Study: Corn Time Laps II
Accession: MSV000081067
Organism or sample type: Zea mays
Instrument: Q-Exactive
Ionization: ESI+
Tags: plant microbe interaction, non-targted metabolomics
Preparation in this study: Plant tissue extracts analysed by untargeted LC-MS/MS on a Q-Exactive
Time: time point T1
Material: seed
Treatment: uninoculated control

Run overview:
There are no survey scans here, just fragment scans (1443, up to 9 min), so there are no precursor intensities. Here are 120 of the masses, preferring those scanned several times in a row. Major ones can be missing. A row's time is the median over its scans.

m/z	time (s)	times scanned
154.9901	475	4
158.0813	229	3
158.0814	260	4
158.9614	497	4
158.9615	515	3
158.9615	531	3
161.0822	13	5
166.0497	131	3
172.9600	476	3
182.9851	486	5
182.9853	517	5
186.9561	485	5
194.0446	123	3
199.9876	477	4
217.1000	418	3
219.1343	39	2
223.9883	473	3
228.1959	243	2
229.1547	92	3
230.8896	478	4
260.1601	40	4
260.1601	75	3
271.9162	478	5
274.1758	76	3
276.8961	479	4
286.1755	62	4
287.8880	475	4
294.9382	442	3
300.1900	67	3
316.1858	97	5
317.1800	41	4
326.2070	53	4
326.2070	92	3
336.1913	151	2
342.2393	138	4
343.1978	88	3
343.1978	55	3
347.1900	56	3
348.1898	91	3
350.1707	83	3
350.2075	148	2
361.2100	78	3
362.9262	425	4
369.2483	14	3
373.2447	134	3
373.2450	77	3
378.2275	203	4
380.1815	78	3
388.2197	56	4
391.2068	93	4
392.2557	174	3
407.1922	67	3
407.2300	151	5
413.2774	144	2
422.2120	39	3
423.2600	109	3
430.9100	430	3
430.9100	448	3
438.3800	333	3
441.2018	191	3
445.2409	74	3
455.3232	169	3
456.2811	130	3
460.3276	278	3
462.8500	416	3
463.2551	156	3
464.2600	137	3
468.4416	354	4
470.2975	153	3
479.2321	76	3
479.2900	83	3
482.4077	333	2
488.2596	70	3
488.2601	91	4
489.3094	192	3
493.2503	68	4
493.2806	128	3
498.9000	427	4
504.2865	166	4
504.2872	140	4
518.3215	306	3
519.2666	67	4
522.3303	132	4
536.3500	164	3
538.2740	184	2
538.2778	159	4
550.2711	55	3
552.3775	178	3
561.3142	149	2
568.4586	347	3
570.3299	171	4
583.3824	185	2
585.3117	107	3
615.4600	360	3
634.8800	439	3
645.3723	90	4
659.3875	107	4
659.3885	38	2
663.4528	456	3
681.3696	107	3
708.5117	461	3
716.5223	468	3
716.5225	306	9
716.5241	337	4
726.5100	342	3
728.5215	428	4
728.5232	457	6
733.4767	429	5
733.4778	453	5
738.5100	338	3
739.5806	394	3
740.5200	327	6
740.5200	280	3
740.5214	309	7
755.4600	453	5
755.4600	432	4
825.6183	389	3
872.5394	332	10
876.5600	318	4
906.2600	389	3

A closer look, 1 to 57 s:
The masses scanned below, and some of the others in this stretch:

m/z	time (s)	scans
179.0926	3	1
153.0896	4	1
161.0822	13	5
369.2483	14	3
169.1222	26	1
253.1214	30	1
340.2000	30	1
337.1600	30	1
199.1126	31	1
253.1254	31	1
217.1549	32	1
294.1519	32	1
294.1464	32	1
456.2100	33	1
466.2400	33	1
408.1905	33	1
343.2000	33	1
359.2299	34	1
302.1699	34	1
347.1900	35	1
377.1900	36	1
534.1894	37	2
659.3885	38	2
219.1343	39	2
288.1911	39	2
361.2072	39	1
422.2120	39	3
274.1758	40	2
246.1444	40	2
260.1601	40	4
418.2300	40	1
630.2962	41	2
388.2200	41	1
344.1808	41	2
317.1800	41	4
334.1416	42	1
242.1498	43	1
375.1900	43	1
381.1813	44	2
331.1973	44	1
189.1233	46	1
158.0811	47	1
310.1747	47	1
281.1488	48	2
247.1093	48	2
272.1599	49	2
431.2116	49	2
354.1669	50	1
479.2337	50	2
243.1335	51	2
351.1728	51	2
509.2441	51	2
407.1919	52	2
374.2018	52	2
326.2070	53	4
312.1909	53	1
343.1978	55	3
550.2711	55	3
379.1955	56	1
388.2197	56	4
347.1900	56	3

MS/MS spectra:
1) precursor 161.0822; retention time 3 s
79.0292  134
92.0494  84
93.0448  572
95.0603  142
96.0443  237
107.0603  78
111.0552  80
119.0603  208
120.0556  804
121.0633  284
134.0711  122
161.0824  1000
Ion formula C8H9N4+; adduct and structure open. Confidence 1.00.
Peak formulas, by exact mass: 161.0824 C8H9N4+ precursor; 134.0711 C7H8N3+ (loss of HCN); 121.0633 C6H7N3+•; 120.0556 C6H6N3+ (loss of C2H3N); 119.0603 C7H7N2+ (loss of CH2N2); 107.0603 C6H7N2+ (loss of C2H2N2); 95.0603 C5H7N2+ (loss of C3H2N2); 93.0448 C5H5N2+ (loss of C3H4N2); 92.0494 C6H6N+ (loss of C2H3N3); 79.0292 C4H3N2+ (loss of C4H6N2)

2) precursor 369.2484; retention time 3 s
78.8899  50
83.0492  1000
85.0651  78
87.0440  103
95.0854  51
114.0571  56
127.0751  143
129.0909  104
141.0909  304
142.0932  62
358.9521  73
Likely formula C17H36O8 ([M+H]+, ion C17H37O8+). Confidence 0.81.
Peak formulas, by exact mass: 141.0909 C8H13O2+; 129.0909 C7H13O2+; 127.0751 C7H11O2+; 95.0854 C7H11+; 87.0440 C4H7O2+; 85.0651 C5H9O+; 83.0492 C5H7O+

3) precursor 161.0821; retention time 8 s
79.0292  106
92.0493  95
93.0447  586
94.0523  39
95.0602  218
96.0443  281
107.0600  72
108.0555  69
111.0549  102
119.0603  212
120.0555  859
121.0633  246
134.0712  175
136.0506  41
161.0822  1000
Ion formula C8H9N4+; adduct and structure open. Confidence 1.00.
Peak formulas, by exact mass: 161.0822 C8H9N4+ precursor; 134.0712 C7H8N3+ (loss of HCN); 121.0633 C6H7N3+•; 120.0555 C6H6N3+ (loss of C2H3N); 119.0603 C7H7N2+ (loss of CH2N2); 108.0555 C5H6N3+ (loss of C3H3N); 107.0600 C6H7N2+ (loss of C2H2N2); 95.0602 C5H7N2+ (loss of C3H2N2); 93.0447 C5H5N2+ (loss of C3H4N2); 92.0493 C6H6N+ (loss of C2H3N3); 79.0292 C4H3N2+ (loss of C4H6N2)

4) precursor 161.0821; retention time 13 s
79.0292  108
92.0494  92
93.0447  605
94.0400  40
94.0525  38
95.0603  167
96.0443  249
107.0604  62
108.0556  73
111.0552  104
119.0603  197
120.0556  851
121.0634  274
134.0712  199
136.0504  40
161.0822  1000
Ion formula C8H9N4+; adduct and structure open. Confidence 1.00.
Peak formulas, by exact mass: 161.0822 C8H9N4+ precursor; 134.0712 C7H8N3+ (loss of HCN); 121.0634 C6H7N3+•; 120.0556 C6H6N3+ (loss of C2H3N); 119.0603 C7H7N2+ (loss of CH2N2); 108.0556 C5H6N3+ (loss of C3H3N); 107.0604 C6H7N2+ (loss of C2H2N2); 95.0603 C5H7N2+ (loss of C3H2N2); 94.0400 C4H4N3+ (loss of C4H5N); 93.0447 C5H5N2+ (loss of C3H4N2); 92.0494 C6H6N+ (loss of C2H3N3); 79.0292 C4H3N2+ (loss of C4H6N2)

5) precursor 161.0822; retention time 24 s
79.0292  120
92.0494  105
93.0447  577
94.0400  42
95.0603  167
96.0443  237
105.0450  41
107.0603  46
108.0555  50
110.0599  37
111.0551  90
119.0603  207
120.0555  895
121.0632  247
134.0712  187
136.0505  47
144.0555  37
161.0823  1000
Ion formula C8H9N4+; adduct and structure open. Confidence 1.00.
Peak formulas, by exact mass: 161.0823 C8H9N4+ precursor; 144.0555 C8H6N3+ (loss of NH3); 134.0712 C7H8N3+ (loss of HCN); 121.0632 C6H7N3+•; 120.0555 C6H6N3+ (loss of C2H3N); 119.0603 C7H7N2+ (loss of CH2N2); 108.0555 C5H6N3+ (loss of C3H3N); 107.0603 C6H7N2+ (loss of C2H2N2); 105.0450 C6H5N2+ (loss of C2H4N2); 95.0603 C5H7N2+ (loss of C3H2N2); 94.0400 C4H4N3+ (loss of C4H5N); 93.0447 C5H5N2+ (loss of C3H4N2); 92.0494 C6H6N+ (loss of C2H3N3); 79.0292 C4H3N2+ (loss of C4H6N2)

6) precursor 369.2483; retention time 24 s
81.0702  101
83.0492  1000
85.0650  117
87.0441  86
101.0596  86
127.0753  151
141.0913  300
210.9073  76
Likely formula C17H36O8 ([M+H]+, ion C17H37O8+). Confidence 0.83.
Peak formulas, by exact mass: 141.0913 C8H13O2+; 127.0753 C7H11O2+; 101.0596 C5H9O2+; 87.0441 C4H7O2+; 85.0650 C5H9O+; 83.0492 C5H7O+; 81.0702 C6H9+

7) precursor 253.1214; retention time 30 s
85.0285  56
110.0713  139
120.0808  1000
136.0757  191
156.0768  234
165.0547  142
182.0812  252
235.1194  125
By mass alone: 120.0808 C8H10N+, 85.0285 C4H5O2+. Possible markers: 120.0808 (phenylalanine immonium). Formula: undetermined. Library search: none.

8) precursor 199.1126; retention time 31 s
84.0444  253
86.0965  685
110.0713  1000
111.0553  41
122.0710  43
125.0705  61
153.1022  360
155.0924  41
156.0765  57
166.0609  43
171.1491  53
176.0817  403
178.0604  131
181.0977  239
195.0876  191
Formula: undetermined. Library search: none.

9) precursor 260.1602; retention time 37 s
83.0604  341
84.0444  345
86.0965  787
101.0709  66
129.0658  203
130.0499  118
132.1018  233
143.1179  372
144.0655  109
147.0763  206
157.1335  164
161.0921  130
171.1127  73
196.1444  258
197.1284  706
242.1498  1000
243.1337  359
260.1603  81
Ion formula C11H22N3O4+; adduct and structure open. Confidence 1.00. Class: Carboxylic acids and derivatives.
Peak formulas, by exact mass: 260.1603 C11H22N3O4+ precursor; 243.1337 C11H19N2O4+ (loss of NH3); 242.1498 C11H20N3O3+ (loss of H2O); 197.1284 C10H17N2O2+ (loss of CH5NO2); 196.1444 C10H18N3O+ (loss of CH2O2 + H2O); 171.1127 C8H15N2O2+ (loss of C3H7NO2); 161.0921 C6H13N2O3+ (loss of C5H9NO); 157.1335 C8H17N2O+ (loss of C3H5NO3); 147.0763 C5H11N2O3+ (loss of C6H11NO); 144.0655 C6H10NO3+ (loss of C5H12N2O); 143.1179 C7H15N2O+ (loss of C4H7NO3); 132.1018 C6H14NO2+ (loss of C5H8N2O2); 130.0499 C5H8NO3+ (loss of C6H14N2O); 129.0658 C5H9N2O2+ (loss of C6H13NO2); 101.0709 C4H9N2O+ (loss of C7H13NO3); 86.0965 C5H12N+ (loss of C6H10N2O4); 84.0444 C4H6NO+ (loss of C7H16N2O3); 83.0604 C4H7N2+ (loss of C7H15NO4)

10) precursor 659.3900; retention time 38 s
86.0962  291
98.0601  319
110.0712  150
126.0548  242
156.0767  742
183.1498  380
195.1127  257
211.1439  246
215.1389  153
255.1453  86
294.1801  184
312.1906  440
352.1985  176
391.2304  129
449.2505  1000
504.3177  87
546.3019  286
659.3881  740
Likely formula C32H50N8O7 ([M+H]+, ion C32H51N8O7+). Confidence 0.85.
Ranked candidates for C32H50N8O7 [M+H]+: CC(C)CC(N)C(=O)N1CCCC1C(=O)N1CCCC1C(=O)N1CCCC1C(=O)NC(C(=O)NC(Cc1cnc[nH]1)C(=O)O)C(C)C (in silico) 0.08; CCC(C)C(N)C(=O)N1CCCC1C(=O)N1CCCC1C(=O)N1CCCC1C(=O)NC(C(=O)NC(Cc1cnc[nH]1)C(=O)O)C(C)C (in silico) 0.04; none of these 0.88
Peak formulas, by exact mass: 659.3881 C32H51N8O7+ precursor; 546.3019 C26H40N7O6+ (loss of C6H11NO); 504.3177 C26H42N5O5+ (loss of C6H9N3O2); 449.2505 C21H33N6O5+; 391.2304 C15H31N6O6+; 352.1985 C16H26N5O4+; 255.1453 C11H19N4O3+; 215.1389 C10H19N2O3+; 211.1439 C11H19N2O2+; 195.1127 C10H15N2O2+; 183.1498 C10H19N2O+; 156.0767 C6H10N3O2+; 126.0548 C6H8NO2+; 110.0712 C5H8N3+; 98.0601 C5H8NO+; 86.0962 C5H12N+

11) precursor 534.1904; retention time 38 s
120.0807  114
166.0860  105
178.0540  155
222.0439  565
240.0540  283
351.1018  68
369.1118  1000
By mass alone: 120.0807 C8H10N+. Candidate ion formulas, none certain: C25H32N3O8S+, score 0.12. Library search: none.

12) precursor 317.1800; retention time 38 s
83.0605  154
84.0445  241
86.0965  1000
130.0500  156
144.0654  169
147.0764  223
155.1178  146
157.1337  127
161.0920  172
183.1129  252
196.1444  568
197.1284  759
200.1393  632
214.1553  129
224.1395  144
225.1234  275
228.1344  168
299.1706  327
Likely formula C13H24N4O5 ([M+H]+, ion C13H25N4O5+). Confidence 0.96.
Peak formulas, by exact mass: 299.1706 C13H23N4O4+ (loss of H2O); 228.1344 C10H18N3O3+ (loss of C3H7NO2); 225.1234 C11H17N2O3+ (loss of C2H8N2O2); 224.1395 C11H18N3O2+ (loss of C2H7NO3); 214.1553 C10H20N3O2+ (loss of C3H5NO3); 200.1393 C9H18N3O2+ (loss of C4H7NO3); 197.1284 C10H17N2O2+ (loss of C3H8N2O3); 196.1444 C10H18N3O+ (loss of C3H7NO4); 183.1129 C9H15N2O2+ (loss of C4H10N2O3); 161.0920 C6H13N2O3+ (loss of C7H12N2O2); 157.1337 C8H17N2O+ (loss of C5H8N2O4); 155.1178 C8H15N2O+ (loss of C5H10N2O4); 147.0764 C5H11N2O3+ (loss of C8H14N2O2); 144.0654 C6H10NO3+ (loss of C7H15N3O2); 130.0500 C5H8NO3+ (loss of C8H17N3O2); 86.0965 C5H12N+; 84.0445 C4H6NO+; 83.0605 C4H7N2+

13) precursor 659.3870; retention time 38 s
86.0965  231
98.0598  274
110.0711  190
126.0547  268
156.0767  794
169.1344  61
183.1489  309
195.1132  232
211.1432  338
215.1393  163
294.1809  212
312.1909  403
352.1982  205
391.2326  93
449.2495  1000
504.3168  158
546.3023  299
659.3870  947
Likely formula C32H50N8O7 ([M+H]+, ion C32H51N8O7+). Confidence 0.84.
Ranked candidates for C32H50N8O7 [M+H]+: CC(C)CC(N)C(=O)N1CCCC1C(=O)N1CCCC1C(=O)N1CCCC1C(=O)NC(C(=O)NC(Cc1cnc[nH]1)C(=O)O)C(C)C (in silico) 0.08; CCC(C)C(N)C(=O)N1CCCC1C(=O)N1CCCC1C(=O)N1CCCC1C(=O)NC(C(=O)NC(Cc1cnc[nH]1)C(=O)O)C(C)C (in silico) 0.04; none of these 0.88
Peak formulas, by exact mass: 659.3870 C32H51N8O7+ precursor; 546.3023 C26H40N7O6+ (loss of C6H11NO); 504.3168 C26H42N5O5+ (loss of C6H9N3O2); 449.2495 C21H33N6O5+; 352.1982 C16H26N5O4+; 312.1909 C15H26N3O4+; 294.1809 C15H24N3O3+; 215.1393 C10H19N2O3+; 211.1432 C11H19N2O2+; 195.1132 C10H15N2O2+; 183.1489 C10H19N2O+; 169.1344 C9H17N2O+; 156.0767 C6H10N3O2+; 126.0547 C6H8NO2+; 110.0711 C5H8N3+; 98.0598 C5H8NO+; 86.0965 C5H12N+

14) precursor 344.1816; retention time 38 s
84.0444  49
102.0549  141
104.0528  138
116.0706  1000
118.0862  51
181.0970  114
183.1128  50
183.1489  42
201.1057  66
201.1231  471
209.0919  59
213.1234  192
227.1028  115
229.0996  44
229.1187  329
[M+H]+ of C15H25N3O6; a weak lead is Val-Glu-Pro, CC(C)C(N)C(=O)NC(CCC(=O)O)C(=O)N1CCCC1C(=O)O or something close to it. Confidence 0.62.
Peak formulas, by exact mass: 229.1187 C10H17N2O4+ (loss of C5H9NO2); 227.1028 C10H15N2O4+ (loss of C5H11NO2); 213.1234 C10H17N2O3+ (loss of C5H9NO3); 209.0919 C10H13N2O3+ (loss of C5H13NO3); 201.1231 C9H17N2O3+ (loss of C6H9NO3); 183.1489 C10H19N2O+ (loss of C5H7NO5); 183.1128 C9H15N2O2+ (loss of C6H11NO4); 181.0970 C9H13N2O2+ (loss of C6H13NO4); 118.0862 C5H12NO2+; 116.0706 C5H10NO2+; 102.0549 C4H8NO2+; 84.0444 C4H6NO+

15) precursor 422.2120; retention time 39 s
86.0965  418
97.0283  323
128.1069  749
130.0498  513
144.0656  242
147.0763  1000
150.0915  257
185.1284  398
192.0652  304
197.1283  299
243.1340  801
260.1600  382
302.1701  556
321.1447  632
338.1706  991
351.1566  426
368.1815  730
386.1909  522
Precursor loses 2 H2O to 386.1909, 3 H2O to 368.1815, C6H10O5 to 260.1600. By mass alone: 150.0915 C9H12NO+, 147.0763 C5H11N2O3+, 144.0656 C6H10NO3+, 130.0498 C5H8NO3+, 86.0965 C5H12N+. Possible markers: 86.0965 (leucine or isoleucine immonium). Candidate ion formulas, none certain: C17H32N3O9+, score 0.21. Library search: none.

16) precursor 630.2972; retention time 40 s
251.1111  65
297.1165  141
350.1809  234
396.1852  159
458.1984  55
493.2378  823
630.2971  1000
Likely formula C26H41N9O8 ([M+Na]+, ion C26H41N9NaO8+). This ion alone may not settle the call. Confidence 0.91.

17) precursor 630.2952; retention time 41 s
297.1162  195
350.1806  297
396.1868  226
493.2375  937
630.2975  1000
Likely formula C26H41N9O8 ([M+Na]+, ion C26H41N9NaO8+). Confidence 0.89. Class: Polypeptides. This ion alone may not settle the call.
Peak formulas, by exact mass: 630.2975 C26H41N9NaO8+ precursor; 493.2375 C20H34N6NaO7+ (loss of C6H7N3O)

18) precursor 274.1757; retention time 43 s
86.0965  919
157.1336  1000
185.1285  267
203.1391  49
Likely formula C12H23N3O4 ([M+H]+, ion C12H24N3O4+). Confidence 1.00.
Ranked candidates for C12H23N3O4 [M+H]+: Ile-Ala-Ala, CCC(C)C(N)C(=O)NC(C)C(=O)NC(C)C(=O)O 0.13; Leu-Ala-Ala, CC(C)CC(N)C(=O)NC(C)C(=O)NC(C)C(=O)O 0.07; Ala-Ile-Ala, CCC(C)C(NC(=O)C(C)N)C(=O)NC(C)C(=O)O 0.05; Ala-Leu-Ala, CC(C)CC(NC(=O)C(C)N)C(=O)NC(C)C(=O)O 0.03; none of these 0.72
Peak formulas, by exact mass: 203.1391 C9H19N2O3+ (loss of C3H5NO); 185.1285 C9H17N2O2+ (loss of C3H7NO2); 157.1336 C8H17N2O+ (loss of C4H7NO3); 86.0965 C5H12N+ (loss of C7H12N2O4)

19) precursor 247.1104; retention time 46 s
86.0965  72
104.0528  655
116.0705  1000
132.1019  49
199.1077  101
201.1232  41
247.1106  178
Likely Methionylproline, CSCCC(N)C(=O)N1CCCC1C(=O)O or a close isomer (C10H18N2O3S, [M+H]+). Confidence 0.78.
Peak formulas, by exact mass: 247.1106 C10H19N2O3S+ precursor; 201.1232 C9H17N2O3+ (loss of CH2S); 199.1077 C9H15N2O3+ (loss of CH4S); 132.1019 C6H14NO2+ (loss of C4H5NOS); 116.0705 C5H10NO2+ (loss of C5H9NOS); 104.0528 C4H10NS+ (loss of C6H9NO3); 86.0965 C5H12N+ (loss of C5H7NO3S)

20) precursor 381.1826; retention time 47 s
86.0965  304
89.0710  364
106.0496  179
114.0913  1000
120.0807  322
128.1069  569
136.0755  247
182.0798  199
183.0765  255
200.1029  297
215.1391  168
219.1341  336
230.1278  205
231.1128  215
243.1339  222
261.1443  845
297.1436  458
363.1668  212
By mass alone: 120.0807 C8H10N+, 106.0496 C3H8NO3+, 89.0710 C3H9N2O+, 86.0965 C5H12N+. Possible markers: 120.0807 (phenylalanine immonium), 86.0965 (leucine or isoleucine immonium). Formula: undetermined. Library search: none.

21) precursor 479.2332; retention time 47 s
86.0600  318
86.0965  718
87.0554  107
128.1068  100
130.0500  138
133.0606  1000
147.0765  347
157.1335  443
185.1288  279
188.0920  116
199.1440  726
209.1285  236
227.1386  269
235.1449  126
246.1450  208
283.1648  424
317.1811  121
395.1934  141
Best ion formula, uncertain: C19H35N4O10+. Confidence 0.59.
Peak formulas, by exact mass: 395.1934 C18H27N4O6+; 317.1811 C13H25N4O5+ (loss of C6H10O5); 283.1648 C14H23N2O4+ (loss of C5H12N2O6); 246.1450 C10H20N3O4+; 235.1449 C13H19N2O2+; 227.1386 C11H19N2O3+; 209.1285 C11H17N2O2+; 199.1440 C10H19N2O2+; 188.0920 C8H14NO4+; 185.1288 C9H17N2O2+; 157.1335 C8H17N2O+; 147.0765 C5H11N2O3+; 133.0606 C4H9N2O3+; 130.0500 C5H8NO3+; 128.1068 C7H14NO+; 87.0554 C3H7N2O+; 86.0965 C5H12N+; 86.0600 C4H8NO+

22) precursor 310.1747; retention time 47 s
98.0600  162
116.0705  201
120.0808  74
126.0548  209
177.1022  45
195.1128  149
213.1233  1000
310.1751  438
Likely Pro-Pro-Pro, O=C(O)C1CCCN1C(=O)C1CCCN1C(=O)C1CCCN1 or a close isomer (C15H23N3O4, [M+H]+). Confidence 0.77. Class: Polypeptides.
Peak formulas, by exact mass: 310.1751 C15H24N3O4+ precursor; 213.1233 C10H17N2O3+ (loss of C5H7NO); 195.1128 C10H15N2O2+ (loss of C5H9NO2); 177.1022 C10H13N2O+ (loss of C5H11NO3); 126.0548 C6H8NO2+ (loss of C9H16N2O2); 120.0808 C8H10N+ (loss of C7H14N2O4); 116.0705 C5H10NO2+ (loss of C10H14N2O2); 98.0600 C5H8NO+

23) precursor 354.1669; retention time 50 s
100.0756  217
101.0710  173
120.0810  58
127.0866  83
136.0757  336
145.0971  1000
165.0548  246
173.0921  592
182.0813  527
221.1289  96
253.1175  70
Likely formula C16H23N3O6 ([M+H]+, ion C16H24N3O6+). Confidence 0.97. Class: Polypeptides.
Ranked candidates for C16H23N3O6 [M+H]+: Thr-Ala-Tyr, CC(NC(=O)C(N)C(C)O)C(=O)NC(Cc1ccc(O)cc1)C(=O)O 0.07; Ala-Thr-Tyr, CC(N)C(=O)NC(C(=O)NC(Cc1ccc(O)cc1)C(=O)O)C(C)O 0.04; none of these 0.89
Peak formulas, by exact mass: 253.1175 C12H17N2O4+ (loss of C4H7NO2); 221.1289 C12H17N2O2+ (loss of C4H7NO4); 182.0813 C9H12NO3+ (loss of C7H12N2O3); 173.0921 C7H13N2O3+ (loss of C9H11NO3); 165.0548 C9H9O3+ (loss of C7H15N3O3); 145.0971 C6H13N2O2+; 136.0757 C8H10NO+; 127.0866 C6H11N2O+; 120.0810 C8H10N+; 101.0710 C4H9N2O+; 100.0756 C5H10NO+

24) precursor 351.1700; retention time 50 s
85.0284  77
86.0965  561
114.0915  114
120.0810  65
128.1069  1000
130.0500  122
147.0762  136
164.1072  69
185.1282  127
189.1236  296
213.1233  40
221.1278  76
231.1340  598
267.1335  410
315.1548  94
By mass alone: 164.1072 C10H14NO+, 147.0762 C5H11N2O3+, 130.0500 C5H8NO3+, 120.0810 C8H10N+, 114.0915 C6H12NO+, 86.0965 C5H12N+, 85.0284 C4H5O2+. Possible markers: 86.0965 (leucine or isoleucine immonium). Candidate ion formulas, none certain: C13H27N4O5S+, score 0.20. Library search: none.

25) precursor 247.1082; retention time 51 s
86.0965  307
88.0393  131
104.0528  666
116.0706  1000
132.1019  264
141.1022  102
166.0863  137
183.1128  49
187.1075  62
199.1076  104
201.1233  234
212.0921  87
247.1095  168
By mass alone: 88.0393 C3H6NO2+. Formula: undetermined. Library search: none.

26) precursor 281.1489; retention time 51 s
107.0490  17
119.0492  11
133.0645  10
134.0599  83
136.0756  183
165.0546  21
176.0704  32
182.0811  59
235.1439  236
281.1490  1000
Likely formula C14H20N2O4 ([M+H]+, ion C14H21N2O4+). Confidence 0.81. Class: Carboxylic acids and derivatives.
Ranked candidates for C14H20N2O4 [M+H]+: CCCNCC(=O)NC(Cc1ccc(O)cc1)C(=O)O 0.11; CC(C)NCC(=O)NC(Cc1ccc(O)cc1)C(=O)O 0.08; 2-(5-aminopentanoylamino)-3-(4-hydroxyphenyl)propanoic acid, NCCCCC(=O)NC(Cc1ccc(O)cc1)C(=O)O 0.07; none of these 0.74
Peak formulas, by exact mass: 281.1490 C14H21N2O4+ precursor; 235.1439 C13H19N2O2+ (loss of CH2O2); 182.0811 C9H12NO3+ (loss of C5H9NO); 176.0704 C10H10NO2+ (loss of C4H11NO2); 165.0546 C9H9O3+ (loss of C5H12N2O); 136.0756 C8H10NO+ (loss of C6H11NO3); 134.0599 C8H8NO+ (loss of C6H13NO3); 133.0645 C9H9O+ (loss of C5H12N2O3); 119.0492 C8H7O+ (loss of C6H14N2O3); 107.0490 C7H7O+ (loss of C7H14N2O3)

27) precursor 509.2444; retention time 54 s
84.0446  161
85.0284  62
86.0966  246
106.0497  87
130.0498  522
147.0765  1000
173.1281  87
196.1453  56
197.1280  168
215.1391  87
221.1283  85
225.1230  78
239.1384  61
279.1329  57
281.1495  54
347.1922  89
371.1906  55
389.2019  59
Best ion formula, uncertain: C20H37N4O11+. Confidence 0.52.
Peak formulas, by exact mass: 347.1922 C14H27N4O6+ (loss of C6H10O5); 281.1495 C14H21N2O4+; 279.1329 C14H19N2O4+; 239.1384 C12H19N2O3+; 225.1230 C11H17N2O3+; 221.1283 C12H17N2O2+; 215.1391 C10H19N2O3+; 197.1280 C10H17N2O2+; 196.1453 C10H18N3O+; 173.1281 C8H17N2O2+; 147.0765 C5H11N2O3+; 130.0498 C5H8NO3+; 106.0497 C3H8NO3+; 86.0966 C5H12N+; 85.0284 C4H5O2+; 84.0446 C4H6NO+

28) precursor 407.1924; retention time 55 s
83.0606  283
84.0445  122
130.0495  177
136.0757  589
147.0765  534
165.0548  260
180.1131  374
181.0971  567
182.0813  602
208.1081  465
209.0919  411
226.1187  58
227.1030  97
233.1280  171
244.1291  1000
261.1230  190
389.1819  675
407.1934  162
[M+H]+ of C19H26N4O6; a weak lead is Gln-Pro-Tyr, NC(=O)CCC(N)C(=O)N1CCCC1C(=O)NC(Cc1ccc(O)cc1)C(=O)O or something close to it. Confidence 0.64.
Peak formulas, by exact mass: 407.1934 C19H27N4O6+ precursor; 389.1819 C19H25N4O5+ (loss of H2O); 261.1230 C14H17N2O3+ (loss of C5H10N2O3); 244.1291 C10H18N3O4+ (loss of C9H9NO2); 233.1280 C13H17N2O2+ (loss of C6H10N2O4); 227.1030 C10H15N2O4+ (loss of C9H12N2O2); 226.1187 C10H16N3O3+ (loss of C9H11NO3); 209.0919 C10H13N2O3+ (loss of C9H14N2O3); 208.1081 C10H14N3O2+ (loss of C9H13NO4); 182.0813 C9H12NO3+; 181.0971 C9H13N2O2+; 180.1131 C9H14N3O+; 165.0548 C9H9O3+; 147.0765 C5H11N2O3+; 136.0757 C8H10NO+; 130.0495 C5H8NO3+; 84.0445 C4H6NO+; 83.0606 C4H7N2+

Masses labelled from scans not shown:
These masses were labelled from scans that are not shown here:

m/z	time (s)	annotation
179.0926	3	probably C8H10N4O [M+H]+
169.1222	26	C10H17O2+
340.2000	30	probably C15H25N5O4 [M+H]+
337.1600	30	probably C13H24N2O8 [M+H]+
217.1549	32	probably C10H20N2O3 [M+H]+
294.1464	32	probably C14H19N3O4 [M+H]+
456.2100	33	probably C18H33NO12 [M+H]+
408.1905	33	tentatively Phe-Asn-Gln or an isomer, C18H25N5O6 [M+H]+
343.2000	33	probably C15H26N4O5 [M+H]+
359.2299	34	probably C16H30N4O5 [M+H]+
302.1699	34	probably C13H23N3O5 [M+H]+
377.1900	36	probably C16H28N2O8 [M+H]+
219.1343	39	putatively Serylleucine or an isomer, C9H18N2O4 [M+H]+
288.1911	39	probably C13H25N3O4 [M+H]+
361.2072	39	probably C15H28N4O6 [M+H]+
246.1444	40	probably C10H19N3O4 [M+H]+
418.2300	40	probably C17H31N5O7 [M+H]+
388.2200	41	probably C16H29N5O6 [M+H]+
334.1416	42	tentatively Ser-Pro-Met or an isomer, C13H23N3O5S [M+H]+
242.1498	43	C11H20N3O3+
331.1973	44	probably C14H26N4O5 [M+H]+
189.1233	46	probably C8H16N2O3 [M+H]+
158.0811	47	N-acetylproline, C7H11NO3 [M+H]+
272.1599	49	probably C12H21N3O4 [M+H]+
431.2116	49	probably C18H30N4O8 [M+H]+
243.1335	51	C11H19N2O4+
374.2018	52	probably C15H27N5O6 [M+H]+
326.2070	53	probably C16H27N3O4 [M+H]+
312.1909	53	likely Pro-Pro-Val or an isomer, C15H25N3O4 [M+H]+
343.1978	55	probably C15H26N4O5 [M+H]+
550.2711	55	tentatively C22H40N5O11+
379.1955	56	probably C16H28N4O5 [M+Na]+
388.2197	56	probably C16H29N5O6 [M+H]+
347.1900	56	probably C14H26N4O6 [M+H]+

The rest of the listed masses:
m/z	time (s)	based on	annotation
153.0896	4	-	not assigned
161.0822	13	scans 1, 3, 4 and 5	C8H9N4+
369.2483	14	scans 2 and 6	probably C17H36O8 [M+H]+
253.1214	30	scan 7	not assigned
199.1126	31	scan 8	not assigned
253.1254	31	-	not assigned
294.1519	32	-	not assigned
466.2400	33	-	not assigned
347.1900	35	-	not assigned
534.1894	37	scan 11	not assigned
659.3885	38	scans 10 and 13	probably C32H50N8O7 [M+H]+
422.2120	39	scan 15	not assigned
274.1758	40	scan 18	probably C12H23N3O4 [M+H]+
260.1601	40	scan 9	C11H22N3O4+
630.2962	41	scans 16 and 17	probably C26H41N9O8 [M+Na]+
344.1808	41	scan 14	tentatively Val-Glu-Pro or an isomer, C15H25N3O6 [M+H]+
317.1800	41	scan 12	probably C13H24N4O5 [M+H]+
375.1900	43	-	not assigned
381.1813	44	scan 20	not assigned
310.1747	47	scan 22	likely Pro-Pro-Pro or an isomer, C15H23N3O4 [M+H]+
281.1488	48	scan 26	probably C14H20N2O4 [M+H]+
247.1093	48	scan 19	likely Methionylproline or an isomer, C10H18N2O3S [M+H]+
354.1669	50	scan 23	probably C16H23N3O6 [M+H]+
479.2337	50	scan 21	tentatively C19H35N4O10+
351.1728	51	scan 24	not assigned
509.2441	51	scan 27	tentatively C20H37N4O11+
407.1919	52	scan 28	tentatively Gln-Pro-Tyr or an isomer, C19H26N4O6 [M+H]+